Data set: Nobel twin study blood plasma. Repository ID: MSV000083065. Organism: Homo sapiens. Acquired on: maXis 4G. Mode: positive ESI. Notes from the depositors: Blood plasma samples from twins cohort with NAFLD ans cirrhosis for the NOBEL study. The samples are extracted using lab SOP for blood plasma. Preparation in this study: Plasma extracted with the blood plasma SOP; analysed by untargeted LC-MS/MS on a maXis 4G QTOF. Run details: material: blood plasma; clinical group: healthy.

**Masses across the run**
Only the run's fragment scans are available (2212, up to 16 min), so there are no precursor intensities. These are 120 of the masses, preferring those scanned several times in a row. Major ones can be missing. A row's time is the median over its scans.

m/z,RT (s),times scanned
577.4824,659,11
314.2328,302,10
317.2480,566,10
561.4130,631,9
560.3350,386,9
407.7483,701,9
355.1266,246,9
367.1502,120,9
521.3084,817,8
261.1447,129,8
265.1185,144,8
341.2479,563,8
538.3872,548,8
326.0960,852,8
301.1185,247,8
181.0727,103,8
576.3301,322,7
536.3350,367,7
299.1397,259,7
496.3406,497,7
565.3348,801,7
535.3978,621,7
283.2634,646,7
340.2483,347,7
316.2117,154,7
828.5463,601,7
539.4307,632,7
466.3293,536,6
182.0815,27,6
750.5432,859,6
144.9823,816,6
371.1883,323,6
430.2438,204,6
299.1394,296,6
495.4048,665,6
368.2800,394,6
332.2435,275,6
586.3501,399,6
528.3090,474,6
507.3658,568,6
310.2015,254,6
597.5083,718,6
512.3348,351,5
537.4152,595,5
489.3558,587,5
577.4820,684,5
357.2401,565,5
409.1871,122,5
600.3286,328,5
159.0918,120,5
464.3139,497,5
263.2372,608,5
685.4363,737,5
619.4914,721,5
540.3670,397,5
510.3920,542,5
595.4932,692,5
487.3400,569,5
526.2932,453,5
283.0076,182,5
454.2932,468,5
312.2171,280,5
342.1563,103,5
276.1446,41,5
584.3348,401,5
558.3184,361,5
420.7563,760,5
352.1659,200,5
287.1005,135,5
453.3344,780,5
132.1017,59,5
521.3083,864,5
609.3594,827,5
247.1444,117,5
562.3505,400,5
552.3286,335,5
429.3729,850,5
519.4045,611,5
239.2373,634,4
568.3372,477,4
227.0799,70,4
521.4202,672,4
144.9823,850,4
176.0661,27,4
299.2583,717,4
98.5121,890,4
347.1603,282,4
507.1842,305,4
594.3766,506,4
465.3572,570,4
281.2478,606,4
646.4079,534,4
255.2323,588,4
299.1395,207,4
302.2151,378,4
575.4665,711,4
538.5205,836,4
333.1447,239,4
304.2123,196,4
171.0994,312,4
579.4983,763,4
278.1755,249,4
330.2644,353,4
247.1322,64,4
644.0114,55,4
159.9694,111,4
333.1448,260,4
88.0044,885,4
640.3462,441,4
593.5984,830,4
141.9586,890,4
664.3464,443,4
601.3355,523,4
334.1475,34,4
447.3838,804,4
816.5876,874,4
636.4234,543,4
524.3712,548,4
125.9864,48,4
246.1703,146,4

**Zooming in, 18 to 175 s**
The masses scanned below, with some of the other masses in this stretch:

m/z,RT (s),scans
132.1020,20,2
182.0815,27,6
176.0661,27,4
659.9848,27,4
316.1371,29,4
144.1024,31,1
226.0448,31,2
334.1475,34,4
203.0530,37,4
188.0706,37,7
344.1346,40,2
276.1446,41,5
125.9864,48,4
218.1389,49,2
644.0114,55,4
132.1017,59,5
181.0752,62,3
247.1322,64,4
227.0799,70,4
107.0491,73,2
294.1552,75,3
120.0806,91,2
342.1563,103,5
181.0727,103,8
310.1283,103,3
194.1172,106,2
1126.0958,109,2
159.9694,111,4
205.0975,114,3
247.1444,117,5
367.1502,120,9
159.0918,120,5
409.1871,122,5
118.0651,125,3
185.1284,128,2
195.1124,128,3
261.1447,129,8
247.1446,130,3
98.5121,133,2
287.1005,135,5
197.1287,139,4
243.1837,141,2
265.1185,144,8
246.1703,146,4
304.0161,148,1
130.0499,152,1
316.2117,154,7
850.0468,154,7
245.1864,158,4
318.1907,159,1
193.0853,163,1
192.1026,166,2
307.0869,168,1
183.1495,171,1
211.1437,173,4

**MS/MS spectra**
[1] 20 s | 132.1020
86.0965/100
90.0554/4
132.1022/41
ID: Likely formula C6H13NO2 ([M+H]+, ion C6H14NO2+). Class: Carboxylic acids and derivatives.
Peak formulas, by exact mass:
  86.0965 C5H12N+ (CH2O2 lost)
  132.1022 C6H14NO2+ (precursor)
Ranked candidates for C6H13NO2 [M+H]+:
  2-(propylamino)propanoic acid, CCCNC(C)C(=O)O, p=0.10
  Leucine, CC(C)CC(N)C(=O)O, p=0.09
  something else, p=0.81

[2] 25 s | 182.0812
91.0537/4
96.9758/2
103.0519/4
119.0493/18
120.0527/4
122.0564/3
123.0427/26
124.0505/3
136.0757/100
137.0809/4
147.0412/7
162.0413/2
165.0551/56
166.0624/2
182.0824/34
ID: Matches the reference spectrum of Tyrosine. Formula C9H11NO3, ion [M+H]+, structure NC(Cc1ccc(O)cc1)C(=O)O.
Peak formulas, by exact mass:
  91.0537 C7H7+ (C2H5NO3 lost)
  119.0493 C8H7O+ (CH5NO2 lost)
  136.0757 C8H10NO+ (CH2O2 lost)
  165.0551 C9H9O3+ (NH3 lost)
  182.0824 C9H12NO3+ (precursor)

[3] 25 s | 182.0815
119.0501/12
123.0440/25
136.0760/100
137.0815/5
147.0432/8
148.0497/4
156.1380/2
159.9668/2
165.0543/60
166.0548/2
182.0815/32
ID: C9H11NO3, seen as [M+H]+. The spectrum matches Tyrosine, NC(Cc1ccc(O)cc1)C(=O)O (MSI level 2).
Peak formulas, by exact mass:
  119.0501 C8H7O+ (CH5NO2 lost)
  123.0440 C7H7O2+ (C2H5NO lost)
  136.0760 C8H10NO+ (CH2O2 lost)
  147.0432 C9H7O2+ (H2O + NH3 lost)
  165.0543 C9H9O3+ (NH3 lost)
  182.0815 C9H12NO3+ (precursor)

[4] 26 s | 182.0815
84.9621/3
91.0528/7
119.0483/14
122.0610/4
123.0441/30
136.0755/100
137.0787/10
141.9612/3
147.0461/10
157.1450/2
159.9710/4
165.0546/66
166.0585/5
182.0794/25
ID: Level 2: Tyrosine | C9H11NO3 | [M+H]+ | C(=O)(O)C(N)Cc1ccc(O)cc1.
Peak formulas, by exact mass:
  119.0483 C8H7O+ (CH5NO2 lost)
  123.0441 C7H7O2+ (C2H5NO lost)
  136.0755 C8H10NO+ (CH2O2 lost)
  165.0546 C9H9O3+ (NH3 lost)
  182.0794 C9H12NO3+ (precursor)

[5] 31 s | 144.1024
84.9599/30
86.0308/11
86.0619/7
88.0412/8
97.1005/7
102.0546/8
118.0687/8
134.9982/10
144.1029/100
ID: Losses from the precursor: C3H6 to 102.0546. Small ions: 102.0546 C4H8NO2+.

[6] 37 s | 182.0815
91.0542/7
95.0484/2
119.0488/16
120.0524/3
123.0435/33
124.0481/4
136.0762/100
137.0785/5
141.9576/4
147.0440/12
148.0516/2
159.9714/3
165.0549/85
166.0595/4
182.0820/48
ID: Composition C9H12NO3+; not identified further.
Peak formulas, by exact mass:
  91.0542 C7H7+ (C2H5NO3 lost)
  119.0488 C8H7O+ (CH5NO2 lost)
  123.0435 C7H7O2+ (C2H5NO lost)
  136.0762 C8H10NO+ (CH2O2 lost)
  147.0440 C9H7O2+ (H2O + NH3 lost)
  165.0549 C9H9O3+ (NH3 lost)
  182.0820 C9H12NO3+ (precursor)

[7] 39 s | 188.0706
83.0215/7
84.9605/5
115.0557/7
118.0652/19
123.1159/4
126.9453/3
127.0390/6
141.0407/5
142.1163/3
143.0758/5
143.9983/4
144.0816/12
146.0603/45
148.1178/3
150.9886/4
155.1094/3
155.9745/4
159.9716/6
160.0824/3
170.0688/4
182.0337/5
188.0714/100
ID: Composition C11H10NO2+; not identified further.
Peak formulas, by exact mass:
  118.0652 C8H8N+ (C3H2O2 lost)
  144.0816 C10H10N+ (CO2 lost)
  146.0603 C9H8NO+ (C2H2O lost)
  188.0714 C11H10NO2+ (precursor)

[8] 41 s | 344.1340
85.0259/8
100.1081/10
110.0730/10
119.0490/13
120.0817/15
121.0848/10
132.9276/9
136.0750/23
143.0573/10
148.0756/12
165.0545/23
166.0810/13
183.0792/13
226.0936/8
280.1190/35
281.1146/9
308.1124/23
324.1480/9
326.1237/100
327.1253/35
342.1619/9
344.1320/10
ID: Composition C15H22NO8+; not identified further.
Peak formulas, by exact mass:
  119.0490 C8H7O+
  120.0817 C8H10N+
  136.0750 C8H10NO+
  148.0756 C9H10NO+ (C6H12O7 lost)
  165.0545 C9H9O3+ (C6H13NO5 lost)
  280.1190 C14H18NO5+ (CH2O2 + H2O lost)
  308.1124 C15H18NO6+ (2 H2O lost)
  326.1237 C15H20NO7+ (H2O lost)
  344.1320 C15H22NO8+ (precursor)

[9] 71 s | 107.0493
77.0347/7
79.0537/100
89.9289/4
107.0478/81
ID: Composition C7H7O+; not identified further.
Peak formulas, by exact mass:
  79.0537 C6H7+ (CO lost)

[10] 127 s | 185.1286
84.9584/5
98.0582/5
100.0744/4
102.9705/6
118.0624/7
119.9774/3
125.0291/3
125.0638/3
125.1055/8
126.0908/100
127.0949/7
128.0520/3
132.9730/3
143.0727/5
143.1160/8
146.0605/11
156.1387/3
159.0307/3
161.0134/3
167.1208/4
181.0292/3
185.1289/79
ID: Likely formula C9H16N2O2 ([M+H]+, ion C9H17N2O2+).
Peak formulas, by exact mass:
  126.0908 C7H12NO+ (C2H5NO lost)
  185.1289 C9H17N2O2+ (precursor)
Ranked candidates for C9H16N2O2 [M+H]+:
  N-[3-(2-oxopyrrolidin-1-yl)propyl]acetamide, CC(=O)NCCCN1CCCC1=O, p=0.39
  N-(4-acetamidobutyl)prop-2-enamide, C=CC(=O)NCCCCNC(C)=O (in silico), p=0.04
  something else, p=0.57

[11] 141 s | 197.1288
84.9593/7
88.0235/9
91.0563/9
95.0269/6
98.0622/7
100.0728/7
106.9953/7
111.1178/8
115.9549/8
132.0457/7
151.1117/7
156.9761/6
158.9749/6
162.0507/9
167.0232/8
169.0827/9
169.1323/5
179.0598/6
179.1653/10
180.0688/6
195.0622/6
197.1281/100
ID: Best ion formula, uncertain: C10H17N2O2+. A better scan would help confirm this.

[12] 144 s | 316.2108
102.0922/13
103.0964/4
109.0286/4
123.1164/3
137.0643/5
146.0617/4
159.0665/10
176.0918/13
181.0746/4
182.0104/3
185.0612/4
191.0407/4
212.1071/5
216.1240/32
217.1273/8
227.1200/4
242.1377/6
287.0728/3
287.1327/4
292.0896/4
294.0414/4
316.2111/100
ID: Composition C16H30NO5+; not identified further. A better scan would help confirm this.

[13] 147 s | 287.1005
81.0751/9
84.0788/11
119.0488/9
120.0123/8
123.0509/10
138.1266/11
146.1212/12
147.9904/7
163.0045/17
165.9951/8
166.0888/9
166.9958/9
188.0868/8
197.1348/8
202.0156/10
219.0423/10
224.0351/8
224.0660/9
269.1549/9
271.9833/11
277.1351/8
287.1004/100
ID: Best ion formula, uncertain: C13H16N2NaO4+. A better scan would help confirm this.

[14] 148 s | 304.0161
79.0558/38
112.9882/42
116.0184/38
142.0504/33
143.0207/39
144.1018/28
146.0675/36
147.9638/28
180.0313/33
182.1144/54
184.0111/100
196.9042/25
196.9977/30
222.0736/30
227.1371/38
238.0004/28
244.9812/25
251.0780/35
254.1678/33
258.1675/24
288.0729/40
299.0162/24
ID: Not annotated.

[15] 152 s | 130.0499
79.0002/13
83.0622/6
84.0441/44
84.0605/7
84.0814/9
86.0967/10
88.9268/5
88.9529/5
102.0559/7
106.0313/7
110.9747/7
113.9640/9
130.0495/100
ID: Composition C5H8NO3+; not identified further. May be an in-source fragment.

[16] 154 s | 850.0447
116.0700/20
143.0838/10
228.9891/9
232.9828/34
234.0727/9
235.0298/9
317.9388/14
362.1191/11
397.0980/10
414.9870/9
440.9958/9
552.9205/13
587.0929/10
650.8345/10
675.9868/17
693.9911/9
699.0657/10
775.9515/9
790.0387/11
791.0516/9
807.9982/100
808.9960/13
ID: Losses from the precursor: C3H6 to 807.9982. Small ions: 116.0700 C5H10NO2+.

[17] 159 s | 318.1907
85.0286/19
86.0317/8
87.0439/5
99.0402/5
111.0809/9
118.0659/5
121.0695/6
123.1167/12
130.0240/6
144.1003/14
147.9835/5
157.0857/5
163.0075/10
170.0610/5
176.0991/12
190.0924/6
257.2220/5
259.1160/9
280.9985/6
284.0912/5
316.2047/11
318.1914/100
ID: Best ion formula, uncertain: C15H28NO6+. A better scan would help confirm this.

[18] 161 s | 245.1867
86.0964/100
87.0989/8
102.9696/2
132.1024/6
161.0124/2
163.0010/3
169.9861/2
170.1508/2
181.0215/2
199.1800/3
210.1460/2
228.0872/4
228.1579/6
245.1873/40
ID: [M+H]+ of C12H24N2O3; a weak lead is Leucylleucine, CC(C)CC(N)C(=O)NC(CC(C)C)C(=O)O or something close to it. A better scan would help confirm this.
Peak formulas, by exact mass:
  86.0964 C5H12N+ (C7H13NO3 lost)
  132.1024 C6H14NO2+ (C6H11NO lost)
  245.1873 C12H25N2O3+ (precursor)
Ranked candidates for C12H24N2O3 [M+H]+:
  Leucylleucine, CC(C)CC(N)C(=O)NC(CC(C)C)C(=O)O, p=0.32
  H-Leu-Ile-OH, CCC(C)C(NC(=O)C(N)CC(C)C)C(=O)O, p=0.12
  H-Ile-Leu-OH, CCC(C)C(N)C(=O)NC(CC(C)C)C(=O)O, p=0.05
  something else, p=0.51

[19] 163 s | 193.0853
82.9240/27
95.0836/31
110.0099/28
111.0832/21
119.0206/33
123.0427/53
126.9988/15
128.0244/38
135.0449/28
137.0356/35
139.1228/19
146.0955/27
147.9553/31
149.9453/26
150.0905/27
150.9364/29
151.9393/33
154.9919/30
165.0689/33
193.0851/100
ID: Best ion formula, uncertain: C11H13O3+. A better scan would help confirm this.

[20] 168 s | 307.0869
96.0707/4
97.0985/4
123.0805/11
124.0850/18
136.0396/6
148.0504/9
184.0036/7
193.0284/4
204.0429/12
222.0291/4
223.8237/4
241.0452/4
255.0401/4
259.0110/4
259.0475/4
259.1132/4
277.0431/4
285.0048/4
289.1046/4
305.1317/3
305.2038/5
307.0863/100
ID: Composition C13H15N4O3S+; not identified further. A better scan would help confirm this.

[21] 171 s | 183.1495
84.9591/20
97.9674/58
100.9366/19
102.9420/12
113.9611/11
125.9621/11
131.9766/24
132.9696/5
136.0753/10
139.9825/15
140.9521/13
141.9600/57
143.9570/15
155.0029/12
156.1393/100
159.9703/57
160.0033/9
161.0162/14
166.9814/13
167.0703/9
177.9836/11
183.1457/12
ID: Best ion formula, uncertain: C10H19N2O+. A better scan would help confirm this. Some main peaks are unassigned, so the spectrum may be mixed.

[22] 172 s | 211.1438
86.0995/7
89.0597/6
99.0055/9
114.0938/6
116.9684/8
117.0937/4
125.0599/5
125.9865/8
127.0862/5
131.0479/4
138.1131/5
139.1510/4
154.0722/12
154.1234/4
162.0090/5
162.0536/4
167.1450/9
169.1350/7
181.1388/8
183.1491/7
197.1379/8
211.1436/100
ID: Best ion formula, uncertain: C11H19N2O2+.

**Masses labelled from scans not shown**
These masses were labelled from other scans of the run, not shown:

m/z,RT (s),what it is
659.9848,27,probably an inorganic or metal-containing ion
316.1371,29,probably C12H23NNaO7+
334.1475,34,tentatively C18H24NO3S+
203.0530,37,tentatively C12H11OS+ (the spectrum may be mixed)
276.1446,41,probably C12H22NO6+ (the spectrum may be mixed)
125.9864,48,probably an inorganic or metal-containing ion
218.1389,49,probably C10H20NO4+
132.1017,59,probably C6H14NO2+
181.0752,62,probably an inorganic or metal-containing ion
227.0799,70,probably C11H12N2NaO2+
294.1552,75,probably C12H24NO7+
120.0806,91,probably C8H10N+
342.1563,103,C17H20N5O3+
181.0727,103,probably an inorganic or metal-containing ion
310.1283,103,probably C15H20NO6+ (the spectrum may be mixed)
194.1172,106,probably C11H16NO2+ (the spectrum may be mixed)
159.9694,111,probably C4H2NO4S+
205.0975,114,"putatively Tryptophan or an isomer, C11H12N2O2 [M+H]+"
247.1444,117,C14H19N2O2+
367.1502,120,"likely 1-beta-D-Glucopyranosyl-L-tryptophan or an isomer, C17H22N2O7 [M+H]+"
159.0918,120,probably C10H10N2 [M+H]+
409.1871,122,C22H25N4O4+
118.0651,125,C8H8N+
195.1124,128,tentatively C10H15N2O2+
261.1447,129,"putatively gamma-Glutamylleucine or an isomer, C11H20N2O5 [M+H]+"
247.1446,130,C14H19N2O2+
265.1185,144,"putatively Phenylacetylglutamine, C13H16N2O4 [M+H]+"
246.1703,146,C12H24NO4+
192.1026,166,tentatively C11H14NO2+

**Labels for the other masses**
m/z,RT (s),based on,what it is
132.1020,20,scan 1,probably C6H13NO2 [M+H]+
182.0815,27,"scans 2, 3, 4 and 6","putatively Tyrosine, C9H11NO3 [M+H]+"
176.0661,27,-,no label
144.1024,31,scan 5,no label
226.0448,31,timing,probably [M+2Na-H]+ of the molecule that gives 182.0815 (putatively Tyrosine)
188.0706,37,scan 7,C11H10NO2+
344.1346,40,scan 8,C15H22NO8+
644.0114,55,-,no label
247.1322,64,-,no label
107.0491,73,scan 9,C7H7O+
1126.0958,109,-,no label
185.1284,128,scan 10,probably C9H16N2O2 [M+H]+
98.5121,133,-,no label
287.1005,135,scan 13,tentatively C13H16N2NaO4+
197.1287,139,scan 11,tentatively C10H17N2O2+
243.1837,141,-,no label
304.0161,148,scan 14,no label
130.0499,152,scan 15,probably C5H8NO3+
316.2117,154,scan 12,probably C16H30NO5+
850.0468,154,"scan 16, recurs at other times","no label (perhaps background, or a peak's tail)"
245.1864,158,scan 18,"tentatively Leucylleucine or an isomer, C12H24N2O3 [M+H]+"
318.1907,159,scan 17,tentatively C15H28NO6+
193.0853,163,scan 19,tentatively C11H13O3+
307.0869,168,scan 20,probably C13H15N4O3S+
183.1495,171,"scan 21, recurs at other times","tentatively C10H19N2O+ (the spectrum may be mixed) (perhaps background, or a peak's tail)"
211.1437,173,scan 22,tentatively C11H19N2O2+

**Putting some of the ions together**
- At 27 s, 2 masses probably come from one molecule, putatively Tyrosine (C9H11NO3): 182.0815 [M+H]+ and 226.0448 [M+2Na-H]+.